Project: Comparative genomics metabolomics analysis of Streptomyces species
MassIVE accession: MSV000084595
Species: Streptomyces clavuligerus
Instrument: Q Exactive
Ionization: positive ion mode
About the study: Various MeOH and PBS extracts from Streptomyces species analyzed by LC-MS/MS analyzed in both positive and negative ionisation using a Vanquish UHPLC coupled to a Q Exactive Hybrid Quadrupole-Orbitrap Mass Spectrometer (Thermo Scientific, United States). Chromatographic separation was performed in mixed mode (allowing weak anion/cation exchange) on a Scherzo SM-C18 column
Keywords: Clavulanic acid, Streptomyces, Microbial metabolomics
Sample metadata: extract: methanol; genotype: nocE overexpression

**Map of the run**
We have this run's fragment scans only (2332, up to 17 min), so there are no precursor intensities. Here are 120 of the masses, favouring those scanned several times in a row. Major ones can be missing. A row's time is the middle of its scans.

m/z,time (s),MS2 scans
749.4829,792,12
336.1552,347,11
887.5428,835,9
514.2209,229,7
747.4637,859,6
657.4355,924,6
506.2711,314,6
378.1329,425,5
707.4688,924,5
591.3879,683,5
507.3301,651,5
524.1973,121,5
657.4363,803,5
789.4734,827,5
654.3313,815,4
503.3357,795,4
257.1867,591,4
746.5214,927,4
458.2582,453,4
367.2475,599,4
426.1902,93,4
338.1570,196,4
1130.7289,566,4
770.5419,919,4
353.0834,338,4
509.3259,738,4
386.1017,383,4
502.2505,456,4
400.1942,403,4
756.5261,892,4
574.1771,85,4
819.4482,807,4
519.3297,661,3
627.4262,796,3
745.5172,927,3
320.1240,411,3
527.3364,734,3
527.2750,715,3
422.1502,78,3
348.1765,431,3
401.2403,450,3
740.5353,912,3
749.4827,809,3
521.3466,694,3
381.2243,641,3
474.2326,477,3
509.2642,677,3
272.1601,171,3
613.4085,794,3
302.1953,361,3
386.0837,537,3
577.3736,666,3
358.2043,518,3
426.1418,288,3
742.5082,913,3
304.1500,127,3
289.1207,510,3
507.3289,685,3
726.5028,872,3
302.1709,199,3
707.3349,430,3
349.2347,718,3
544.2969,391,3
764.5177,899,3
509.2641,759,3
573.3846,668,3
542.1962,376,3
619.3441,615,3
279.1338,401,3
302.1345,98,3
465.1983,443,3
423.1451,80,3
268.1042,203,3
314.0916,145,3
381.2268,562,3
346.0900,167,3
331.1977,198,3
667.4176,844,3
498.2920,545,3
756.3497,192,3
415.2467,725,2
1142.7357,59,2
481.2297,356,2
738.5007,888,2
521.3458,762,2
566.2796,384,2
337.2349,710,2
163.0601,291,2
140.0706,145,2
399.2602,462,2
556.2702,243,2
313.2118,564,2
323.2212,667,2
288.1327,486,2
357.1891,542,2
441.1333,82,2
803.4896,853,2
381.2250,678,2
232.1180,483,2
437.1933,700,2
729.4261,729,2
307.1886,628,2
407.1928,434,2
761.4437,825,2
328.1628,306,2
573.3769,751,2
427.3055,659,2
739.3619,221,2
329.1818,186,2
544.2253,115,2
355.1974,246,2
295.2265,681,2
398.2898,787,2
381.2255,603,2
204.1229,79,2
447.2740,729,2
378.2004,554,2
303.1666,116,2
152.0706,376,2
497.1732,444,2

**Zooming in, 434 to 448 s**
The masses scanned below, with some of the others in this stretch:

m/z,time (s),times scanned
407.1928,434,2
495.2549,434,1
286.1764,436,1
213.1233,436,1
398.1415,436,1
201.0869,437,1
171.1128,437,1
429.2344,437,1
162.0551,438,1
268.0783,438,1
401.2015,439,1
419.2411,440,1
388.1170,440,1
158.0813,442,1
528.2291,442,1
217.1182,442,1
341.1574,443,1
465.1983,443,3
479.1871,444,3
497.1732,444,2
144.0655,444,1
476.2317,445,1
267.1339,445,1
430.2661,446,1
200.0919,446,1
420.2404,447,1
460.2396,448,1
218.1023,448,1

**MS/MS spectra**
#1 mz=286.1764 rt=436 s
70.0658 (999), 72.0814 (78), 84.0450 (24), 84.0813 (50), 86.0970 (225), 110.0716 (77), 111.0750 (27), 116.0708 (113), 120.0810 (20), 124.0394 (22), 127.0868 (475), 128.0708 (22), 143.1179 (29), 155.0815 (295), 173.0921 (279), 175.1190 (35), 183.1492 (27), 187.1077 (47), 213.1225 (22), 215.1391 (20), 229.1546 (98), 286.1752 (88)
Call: Likely formula C13H23N3O4 ([M+H]+, ion C13H24N3O4+).
Fragment ions: 70.0658 = C4H8N+; 72.0814 = C4H10N+; 84.0813 = C5H10N+; 86.0970 = C5H12N+; 110.0716 = C5H8N3+; 116.0708 = C5H10NO2+; 127.0868 = C6H11N2O+; 155.0815 = C7H11N2O2+; 173.0921 = C7H13N2O3+; 187.1077 = C8H15N2O3+; 229.1546 = C11H21N2O3+; 286.1752 = precursor
Chance of each structure for C13H23N3O4 [M+H]+: Gly-Pro-Ile, CCC(C)C(NC(=O)C1CCCN1C(=O)CN)C(=O)O 0.16; Gly-Pro-Leu, CC(C)CC(NC(=O)C1CCCN1C(=O)CN)C(=O)O 0.10; something else 0.74

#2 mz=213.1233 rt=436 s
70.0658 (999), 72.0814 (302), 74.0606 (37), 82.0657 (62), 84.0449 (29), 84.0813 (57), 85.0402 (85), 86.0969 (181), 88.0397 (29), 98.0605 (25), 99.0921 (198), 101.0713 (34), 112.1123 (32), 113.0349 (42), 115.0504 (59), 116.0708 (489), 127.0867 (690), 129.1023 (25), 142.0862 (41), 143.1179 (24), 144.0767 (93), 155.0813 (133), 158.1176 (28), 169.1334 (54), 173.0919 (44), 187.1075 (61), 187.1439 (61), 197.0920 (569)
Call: The ion is C10H17N2O3+.
Fragment ions: 70.0658 = C4H8N+; 72.0814 = C4H10N+; 82.0657 = C5H8N+; 84.0813 = C5H10N+; 85.0402 = C3H5N2O+; 86.0969 = C5H12N+; 99.0921 = C5H11N2+; 113.0349 = C4H5N2O2+; 115.0504 = C4H7N2O2+; 116.0708 = C5H10NO2+; 127.0867 = C6H11N2O+; 142.0862 = C7H12NO2+; 155.0813 = C7H11N2O2+; 169.1334 = C9H17N2O+; 173.0919 = C7H13N2O3+; 187.1075 = C8H15N2O3+; 197.0920 = C9H13N2O3+

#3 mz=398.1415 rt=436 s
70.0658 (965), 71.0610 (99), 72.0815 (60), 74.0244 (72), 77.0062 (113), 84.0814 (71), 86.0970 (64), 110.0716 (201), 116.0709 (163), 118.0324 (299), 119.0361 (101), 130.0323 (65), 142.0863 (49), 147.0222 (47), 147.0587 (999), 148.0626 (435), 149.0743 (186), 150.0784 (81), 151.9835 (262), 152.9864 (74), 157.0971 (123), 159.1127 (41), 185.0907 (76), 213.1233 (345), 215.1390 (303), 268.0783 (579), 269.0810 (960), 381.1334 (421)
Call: Low-mass fragments fit 157.0971 C7H13N2O2+, 116.0709 C5H10NO2+, 110.0716 C5H8N3+, 86.0970 C5H12N+, 84.0814 C5H10N+. Often a marker: 110.0716 (histidine immonium); isomers are possible.

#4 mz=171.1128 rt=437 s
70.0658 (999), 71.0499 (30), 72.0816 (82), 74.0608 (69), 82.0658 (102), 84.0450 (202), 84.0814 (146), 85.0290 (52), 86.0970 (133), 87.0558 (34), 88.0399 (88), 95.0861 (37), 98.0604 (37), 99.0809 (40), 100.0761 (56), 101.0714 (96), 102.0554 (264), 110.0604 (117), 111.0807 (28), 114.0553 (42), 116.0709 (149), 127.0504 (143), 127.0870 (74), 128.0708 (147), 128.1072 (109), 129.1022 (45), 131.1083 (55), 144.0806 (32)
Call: The ion is C8H15N2O2+.
Fragment ions: 70.0658 = C4H8N+; 72.0816 = C4H10N+; 74.0608 = C3H8NO+; 82.0658 = C5H8N+; 84.0450 = C4H6NO+; 84.0814 = C5H10N+; 85.0290 = C4H5O2+; 86.0970 = C5H12N+; 88.0399 = C3H6NO2+; 99.0809 = C6H11O+; 100.0761 = C5H10NO+; 101.0714 = C4H9N2O+; 102.0554 = C4H8NO2+; 110.0604 = C6H8NO+; 114.0553 = C5H8NO2+; 116.0709 = C5H10NO2+; 127.0504 = C5H7N2O2+; 127.0870 = C6H11N2O+; 128.0708 = C6H10NO2+; 128.1072 = C7H14NO+; 129.1022 = C6H13N2O+

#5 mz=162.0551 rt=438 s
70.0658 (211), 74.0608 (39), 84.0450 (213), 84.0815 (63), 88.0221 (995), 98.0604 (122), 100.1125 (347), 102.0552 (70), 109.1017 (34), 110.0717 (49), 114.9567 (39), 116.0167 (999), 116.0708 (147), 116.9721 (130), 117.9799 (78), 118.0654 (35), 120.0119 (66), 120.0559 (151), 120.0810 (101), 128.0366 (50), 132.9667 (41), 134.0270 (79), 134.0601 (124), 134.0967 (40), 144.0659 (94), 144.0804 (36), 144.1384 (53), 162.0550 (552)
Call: Ion formula probably C9H8NO2+. A better scan would help confirm this. Some main peaks are unassigned, so the spectrum may be mixed.

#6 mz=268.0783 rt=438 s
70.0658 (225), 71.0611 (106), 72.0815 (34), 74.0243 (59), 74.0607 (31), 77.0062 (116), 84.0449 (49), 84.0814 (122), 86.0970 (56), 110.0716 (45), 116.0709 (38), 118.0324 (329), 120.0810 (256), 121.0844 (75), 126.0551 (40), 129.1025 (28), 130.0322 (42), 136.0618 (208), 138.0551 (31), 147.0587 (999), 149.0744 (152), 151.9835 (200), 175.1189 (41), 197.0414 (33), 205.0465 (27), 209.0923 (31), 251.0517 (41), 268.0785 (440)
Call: Likely formula C8H17N3O3S2 ([M+H]+, ion C8H18N3O3S2+).
Fragment ions: 70.0658 = C4H8N+; 71.0611 = C3H7N2+; 74.0243 = C2H4NO2+; 77.0062 = C2H5OS+; 84.0449 = C4H6NO+; 84.0814 = C5H10N+; 86.0970 = C5H12N+; 110.0716 = C5H8N3+; 118.0324 = C4H8NOS+; 120.0810 = C8H10N+; 126.0551 = C6H8NO2+; 130.0322 = C5H8NOS+; 147.0587 = C5H11N2OS+; 149.0744 = C5H13N2OS+; 151.9835 = C3H6NO2S2+; 251.0517 = C8H15N2O3S2+; 268.0785 = precursor
Chance of each structure for C8H17N3O3S2 [M+H]+: NCCC(=O)NCCSSCC(N)C(=O)O (in silico) 0.21; something else 0.79

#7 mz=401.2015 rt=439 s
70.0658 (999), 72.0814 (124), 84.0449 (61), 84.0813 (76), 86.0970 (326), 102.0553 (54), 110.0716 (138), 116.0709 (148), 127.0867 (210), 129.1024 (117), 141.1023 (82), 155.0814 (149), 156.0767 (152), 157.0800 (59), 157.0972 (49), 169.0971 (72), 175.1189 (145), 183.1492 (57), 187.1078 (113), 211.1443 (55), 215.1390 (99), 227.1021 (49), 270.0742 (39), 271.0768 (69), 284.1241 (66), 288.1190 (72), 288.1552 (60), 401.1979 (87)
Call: Low-mass fragments fit 169.0971 C8H13N2O2+, 156.0767 C6H10N3O2+, 155.0814 C7H11N2O2+, 141.1023 C7H13N2O+, 129.1024 C6H13N2O+, 127.0867 C6H11N2O+, 116.0709 C5H10NO2+, 110.0716 C5H8N3+, 102.0553 C4H8NO2+, 86.0970 C5H12N+, 84.0813 C5H10N+, 84.0449 C4H6NO+. Often a marker: 86.0970 (leucine or isoleucine immonium); isomers are possible.

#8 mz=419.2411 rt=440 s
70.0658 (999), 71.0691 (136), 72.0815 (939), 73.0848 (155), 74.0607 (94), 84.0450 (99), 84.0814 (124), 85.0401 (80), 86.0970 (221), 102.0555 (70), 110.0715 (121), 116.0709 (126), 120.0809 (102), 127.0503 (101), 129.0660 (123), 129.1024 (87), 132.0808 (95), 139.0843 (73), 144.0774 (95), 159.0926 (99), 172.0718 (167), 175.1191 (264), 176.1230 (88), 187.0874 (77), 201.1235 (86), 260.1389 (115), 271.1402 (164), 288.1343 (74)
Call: Low-mass fragments fit 172.0718 C6H10N3O3+, 144.0774 C5H10N3O2+, 132.0808 C9H10N+, 129.1024 C6H13N2O+, 129.0660 C5H9N2O2+, 127.0503 C5H7N2O2+, 120.0809 C8H10N+, 116.0709 C5H10NO2+, 110.0715 C5H8N3+, 102.0555 C4H8NO2+, 86.0970 C5H12N+, 85.0401 C3H5N2O+, 84.0450 C4H6NO+. Often a marker: 86.0970 (leucine or isoleucine immonium); isomers are possible.

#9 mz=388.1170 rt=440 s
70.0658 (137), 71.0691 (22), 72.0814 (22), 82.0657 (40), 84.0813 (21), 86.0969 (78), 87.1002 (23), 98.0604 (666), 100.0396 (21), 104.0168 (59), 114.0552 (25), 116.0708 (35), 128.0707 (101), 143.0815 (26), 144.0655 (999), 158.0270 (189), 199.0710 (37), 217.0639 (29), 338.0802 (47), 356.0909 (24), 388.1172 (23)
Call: Likely formula C15H21N3O7S ([M+H]+, ion C15H22N3O7S+).
Fragment ions: 70.0658 = C4H8N+; 86.0969 = C5H12N+; 98.0604 = C5H8NO+; 104.0168 = C3H6NOS+; 128.0707 = C6H10NO2+; 144.0655 = C6H10NO3+; 158.0270 = C6H8NO2S+; 338.0802 = C14H16N3O5S+; 388.1172 = precursor

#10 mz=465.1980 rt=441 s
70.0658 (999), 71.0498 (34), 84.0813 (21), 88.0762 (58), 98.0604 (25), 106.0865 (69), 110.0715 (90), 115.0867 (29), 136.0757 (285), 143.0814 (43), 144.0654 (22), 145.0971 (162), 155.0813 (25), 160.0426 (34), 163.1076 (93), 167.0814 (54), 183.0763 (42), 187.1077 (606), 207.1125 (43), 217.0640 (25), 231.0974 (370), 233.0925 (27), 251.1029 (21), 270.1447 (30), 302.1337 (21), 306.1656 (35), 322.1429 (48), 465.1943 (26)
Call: Ion formula probably C21H29N4O8+. The call may need more than this one scan.
Fragment ions: 70.0658 = C4H8N+; 88.0762 = C4H10NO+; 106.0865 = C4H12NO2+; 110.0715 = C5H8N3+; 136.0757 = C8H10NO+; 143.0814 = C6H11N2O2+; 145.0971 = C6H13N2O2+; 163.1076 = C6H15N2O3+; 167.0814 = C8H11N2O2+; 183.0763 = C8H11N2O3+; 187.1077 = C8H15N2O3+; 207.1125 = C11H15N2O2+; 231.0974 = C9H15N2O5+; 465.1943 = precursor

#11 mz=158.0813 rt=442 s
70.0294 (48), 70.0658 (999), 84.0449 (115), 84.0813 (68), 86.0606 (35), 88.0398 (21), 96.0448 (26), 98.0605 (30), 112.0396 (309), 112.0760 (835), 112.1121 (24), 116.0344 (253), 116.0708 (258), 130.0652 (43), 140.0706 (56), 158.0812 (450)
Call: Likely N-acetylproline, CC(=O)N1CCCC1C(=O)O (C7H11NO3, [M+H]+). Likely class: Carboxylic acids and derivatives.
Fragment ions: 70.0294 = C3H4NO+; 70.0658 = C4H8N+ pyrrolinium (proline/pyrrolidine immonium); 84.0449 = C4H6NO+; 84.0813 = C5H10N+; 112.0396 = C5H6NO2+; 112.0760 = C6H10NO+; 116.0344 = C4H6NO3+; 116.0708 = C5H10NO2+; 140.0706 = C7H10NO2+; 158.0812 = precursor
Chance of each structure for C7H11NO3 [M+H]+: N-acetylproline, CC(=O)N1CCCC1C(=O)O 0.79; something else 0.21

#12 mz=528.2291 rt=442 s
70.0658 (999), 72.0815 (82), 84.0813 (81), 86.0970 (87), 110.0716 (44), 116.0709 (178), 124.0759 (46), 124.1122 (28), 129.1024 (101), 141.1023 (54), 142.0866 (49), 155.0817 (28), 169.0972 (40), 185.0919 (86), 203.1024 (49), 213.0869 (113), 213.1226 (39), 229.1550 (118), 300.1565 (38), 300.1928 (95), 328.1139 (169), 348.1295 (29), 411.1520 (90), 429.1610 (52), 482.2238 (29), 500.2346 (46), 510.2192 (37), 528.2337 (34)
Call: Likely formula C22H33N5O10 ([M+H]+, ion C22H34N5O10+).
Fragment ions: 70.0658 = C4H8N+; 72.0815 = C4H10N+; 84.0813 = C5H10N+; 86.0970 = C5H12N+; 110.0716 = C5H8N3+; 116.0709 = C5H10NO2+; 124.0759 = C7H10NO+; 129.1024 = C6H13N2O+; 141.1023 = C7H13N2O+; 142.0866 = C7H12NO2+; 169.0972 = C8H13N2O2+; 185.0919 = C8H13N2O3+; 203.1024 = C8H15N2O4+; 213.0869 = C9H13N2O4+; 229.1550 = C11H21N2O3+; 300.1928 = C14H26N3O4+; 328.1139 = C13H18N3O7+; 411.1520 = C17H23N4O8+; 429.1610 = C17H25N4O9+; 500.2346 = C21H34N5O9+; 528.2337 = precursor

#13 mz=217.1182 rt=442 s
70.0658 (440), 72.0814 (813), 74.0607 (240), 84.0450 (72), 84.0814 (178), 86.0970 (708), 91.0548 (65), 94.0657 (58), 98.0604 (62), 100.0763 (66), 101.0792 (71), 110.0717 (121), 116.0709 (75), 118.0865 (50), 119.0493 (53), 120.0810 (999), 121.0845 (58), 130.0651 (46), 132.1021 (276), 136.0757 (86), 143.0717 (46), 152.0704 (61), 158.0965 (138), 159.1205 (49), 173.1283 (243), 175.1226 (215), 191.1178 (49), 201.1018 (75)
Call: Likely formula C9H16N2O4 ([M+H]+, ion C9H17N2O4+).
Fragment ions: 70.0658 = C4H8N+; 72.0814 = C4H10N+; 74.0607 = C3H8NO+; 84.0450 = C4H6NO+; 84.0814 = C5H10N+; 86.0970 = C5H12N+; 91.0548 = C7H7+; 94.0657 = C6H8N+; 98.0604 = C5H8NO+; 100.0763 = C5H10NO+; 116.0709 = C5H10NO2+; 118.0865 = C5H12NO2+; 119.0493 = C8H7O+; 120.0810 = C8H10N+; 132.1021 = C6H14NO2+; 136.0757 = C8H10NO+; 152.0704 = C8H10NO2+; 173.1283 = C8H17N2O2+

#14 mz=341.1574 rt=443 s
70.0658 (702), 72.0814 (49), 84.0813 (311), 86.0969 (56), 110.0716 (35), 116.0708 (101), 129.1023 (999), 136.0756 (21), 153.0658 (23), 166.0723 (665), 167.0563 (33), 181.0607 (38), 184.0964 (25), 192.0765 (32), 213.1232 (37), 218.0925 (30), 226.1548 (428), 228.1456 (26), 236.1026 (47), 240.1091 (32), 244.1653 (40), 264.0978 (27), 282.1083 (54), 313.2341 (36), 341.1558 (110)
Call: Low-mass fragments fit 166.0723 C6H8N5O+, 129.1023 C6H13N2O+, 116.0708 C5H10NO2+, 86.0969 C5H12N+, 84.0813 C5H10N+. Often a marker: 84.0813 (lysine or pipecolate immonium); isomers are possible.

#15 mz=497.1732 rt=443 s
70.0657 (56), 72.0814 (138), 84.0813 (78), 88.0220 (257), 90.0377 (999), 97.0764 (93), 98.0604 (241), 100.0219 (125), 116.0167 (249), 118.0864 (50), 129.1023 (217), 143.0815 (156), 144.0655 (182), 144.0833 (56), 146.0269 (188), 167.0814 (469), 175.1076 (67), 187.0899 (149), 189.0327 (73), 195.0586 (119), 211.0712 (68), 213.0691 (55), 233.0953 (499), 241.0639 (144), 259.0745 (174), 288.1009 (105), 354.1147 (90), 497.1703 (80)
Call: Formula candidates: C18H33N4O8S2+ 0.10. Low-mass fragments fit 167.0814 C8H11N2O2+, 144.0655 C6H10NO3+, 143.0815 C6H11N2O2+, 129.1023 C6H13N2O+, 118.0864 C5H12NO2+, 98.0604 C5H8NO+, 97.0764 C5H9N2+, 84.0813 C5H10N+.

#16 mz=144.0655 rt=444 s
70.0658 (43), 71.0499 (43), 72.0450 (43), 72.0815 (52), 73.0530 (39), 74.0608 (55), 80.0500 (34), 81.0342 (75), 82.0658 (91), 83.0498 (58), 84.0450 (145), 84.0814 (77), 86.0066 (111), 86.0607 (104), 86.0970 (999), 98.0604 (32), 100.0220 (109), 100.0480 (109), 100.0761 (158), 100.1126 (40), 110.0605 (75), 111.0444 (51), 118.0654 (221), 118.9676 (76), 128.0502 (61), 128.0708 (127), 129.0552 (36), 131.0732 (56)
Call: The ion is C6H10NO3+. Some main peaks are unassigned, so the spectrum may be mixed.

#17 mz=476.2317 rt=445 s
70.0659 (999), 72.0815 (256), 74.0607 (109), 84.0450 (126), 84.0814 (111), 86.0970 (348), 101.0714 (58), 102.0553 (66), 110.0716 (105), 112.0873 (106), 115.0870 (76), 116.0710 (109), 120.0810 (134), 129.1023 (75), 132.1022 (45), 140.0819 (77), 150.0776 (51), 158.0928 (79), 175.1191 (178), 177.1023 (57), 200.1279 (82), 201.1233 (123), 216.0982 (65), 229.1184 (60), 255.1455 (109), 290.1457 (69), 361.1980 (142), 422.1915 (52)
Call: Low-mass fragments fit 158.0928 C6H12N3O2+, 150.0776 C6H8N5+, 140.0819 C6H10N3O+, 129.1023 C6H13N2O+, 120.0810 C8H10N+, 116.0710 C5H10NO2+, 115.0870 C5H11N2O+, 112.0873 C5H10N3+, 110.0716 C5H8N3+, 102.0553 C4H8NO2+, 101.0714 C4H9N2O+, 86.0970 C5H12N+, 84.0814 C5H10N+. Often a marker: 86.0970 (leucine or isoleucine immonium); isomers are possible.

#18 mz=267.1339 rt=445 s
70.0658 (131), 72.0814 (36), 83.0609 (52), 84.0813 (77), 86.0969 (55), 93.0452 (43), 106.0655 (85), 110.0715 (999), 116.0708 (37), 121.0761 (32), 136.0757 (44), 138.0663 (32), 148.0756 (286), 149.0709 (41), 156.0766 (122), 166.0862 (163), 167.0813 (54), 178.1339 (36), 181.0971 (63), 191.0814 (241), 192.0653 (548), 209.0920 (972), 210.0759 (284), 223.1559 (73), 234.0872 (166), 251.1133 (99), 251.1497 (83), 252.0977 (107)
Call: The ion is C13H19N2O4+. A better scan would help confirm this.
Fragment ions: 70.0658 = C4H8N+; 83.0609 = C4H7N2+; 84.0813 = C5H10N+; 86.0969 = C5H12N+; 93.0452 = C5H5N2+; 106.0655 = C7H8N+; 136.0757 = C8H10NO+; 148.0756 = C9H10NO+; 149.0709 = C8H9N2O+; 166.0862 = C9H12NO2+; 167.0813 = C8H11N2O2+; 181.0971 = C9H13N2O2+; 191.0814 = C10H11N2O2+; 192.0653 = C10H10NO3+; 209.0920 = C10H13N2O3+; 210.0759 = C10H12NO4+

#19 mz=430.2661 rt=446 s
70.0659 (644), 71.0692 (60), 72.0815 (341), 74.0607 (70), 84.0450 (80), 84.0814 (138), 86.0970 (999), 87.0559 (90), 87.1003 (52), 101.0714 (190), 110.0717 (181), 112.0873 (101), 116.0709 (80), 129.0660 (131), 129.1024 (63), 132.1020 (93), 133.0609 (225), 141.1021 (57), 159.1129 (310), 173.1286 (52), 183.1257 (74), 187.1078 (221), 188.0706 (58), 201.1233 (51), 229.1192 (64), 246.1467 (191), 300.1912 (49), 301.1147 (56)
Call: Ion formula probably C19H36N5O6+. Another ion of the same compound would help confirm this.
Fragment ions: 70.0659 = C4H8N+; 72.0815 = C4H10N+; 74.0607 = C3H8NO+; 84.0450 = C4H6NO+; 84.0814 = C5H10N+; 86.0970 = C5H12N+; 87.0559 = C3H7N2O+; 101.0714 = C4H9N2O+; 110.0717 = C5H8N3+; 112.0873 = C5H10N3+; 116.0709 = C5H10NO2+; 129.0660 = C5H9N2O2+; 129.1024 = C6H13N2O+; 132.1020 = C6H14NO2+; 133.0609 = C4H9N2O3+; 141.1021 = C7H13N2O+; 159.1129 = C7H15N2O2+; 173.1286 = C8H17N2O2+; 187.1078 = C8H15N2O3+; 188.0706 = C11H10NO2+; 201.1233 = C9H17N2O3+; 229.1192 = C10H17N2O4+; 301.1147 = C11H17N4O6+

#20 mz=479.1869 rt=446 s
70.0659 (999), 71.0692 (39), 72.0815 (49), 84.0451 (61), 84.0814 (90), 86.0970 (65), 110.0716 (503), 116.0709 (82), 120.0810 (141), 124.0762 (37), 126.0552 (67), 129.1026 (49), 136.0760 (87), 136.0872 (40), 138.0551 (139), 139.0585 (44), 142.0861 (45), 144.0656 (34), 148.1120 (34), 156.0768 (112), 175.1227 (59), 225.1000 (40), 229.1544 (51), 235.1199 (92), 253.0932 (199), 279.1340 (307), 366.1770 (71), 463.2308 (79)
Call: Likely (NAG)(NAM)-None, CC(=O)NC1C(OC2C(CO)OC(O)C(NC(C)=O)C2OC(C)C(=O)O)OC(CO)C(O)C1O or a close isomer (C19H32N2O13, [M+H-H2O]+). A better scan would help confirm this.
Fragment ions: 70.0659 = C4H8N+; 72.0815 = C4H10N+; 84.0451 = C4H6NO+; 84.0814 = C5H10N+; 86.0970 = C5H12N+; 116.0709 = C5H10NO2+; 120.0810 = C8H10N+; 126.0552 = C6H8NO2+; 129.1026 = C6H13N2O+; 136.0760 = C8H10NO+; 138.0551 = C7H8NO2+; 142.0861 = C7H12NO2+; 175.1227 = C11H15N2+; 229.1544 = C11H21N2O3+; 279.1340 = C14H19N2O4+; 366.1770 = C15H28NO9+
Chance of each structure: (NAG)(NAM)-None, CC(=O)NC1C(OC2C(CO)OC(O)C(NC(C)=O)C2OC(C)C(=O)O)OC(CO)C(O)C1O as [M+H-H2O]+ 0.13; (NAG)(anNAM)-None, CC(=O)NC1C(OC2C3COC(O3)C(NC(C)=O)C2OC(C)C(=O)O)OC(CO)C(O)C1O as [M+H]+ 0.04; something else 0.83

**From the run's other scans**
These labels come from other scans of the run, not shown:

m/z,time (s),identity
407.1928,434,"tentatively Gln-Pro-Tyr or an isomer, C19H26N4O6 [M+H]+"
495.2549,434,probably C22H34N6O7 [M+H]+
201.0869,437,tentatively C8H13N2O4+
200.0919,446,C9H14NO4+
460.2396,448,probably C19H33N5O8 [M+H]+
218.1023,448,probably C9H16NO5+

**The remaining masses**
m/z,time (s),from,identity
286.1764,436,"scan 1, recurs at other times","probably C13H23N3O4 [M+H]+ (perhaps background, or a peak's tail)"
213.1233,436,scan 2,C10H17N2O3+
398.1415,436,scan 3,unlabelled
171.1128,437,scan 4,C8H15N2O2+
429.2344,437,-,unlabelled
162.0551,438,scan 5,tentatively C9H8NO2+ (the spectrum may be mixed)
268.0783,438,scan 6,probably C8H17N3O3S2 [M+H]+
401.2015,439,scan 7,unlabelled
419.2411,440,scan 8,unlabelled
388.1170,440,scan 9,probably C15H21N3O7S [M+H]+
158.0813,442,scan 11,"likely N-acetylproline, C7H11NO3 [M+H]+"
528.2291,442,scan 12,probably C22H33N5O10 [M+H]+
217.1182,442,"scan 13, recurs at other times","probably C9H16N2O4 [M+H]+ (perhaps background, or a peak's tail)"
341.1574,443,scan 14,unlabelled
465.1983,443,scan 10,tentatively C21H29N4O8+
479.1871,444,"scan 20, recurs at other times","likely (NAG)(NAM)-None or an isomer, C19H32N2O13 [M+H-H2O]+ (perhaps background, or a peak's tail)"
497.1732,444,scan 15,unlabelled
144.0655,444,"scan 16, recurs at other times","probably C6H10NO3+ (the spectrum may be mixed) (perhaps background, or a peak's tail)"
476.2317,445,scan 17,unlabelled
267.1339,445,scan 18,probably C13H19N2O4+
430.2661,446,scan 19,tentatively C19H36N5O6+
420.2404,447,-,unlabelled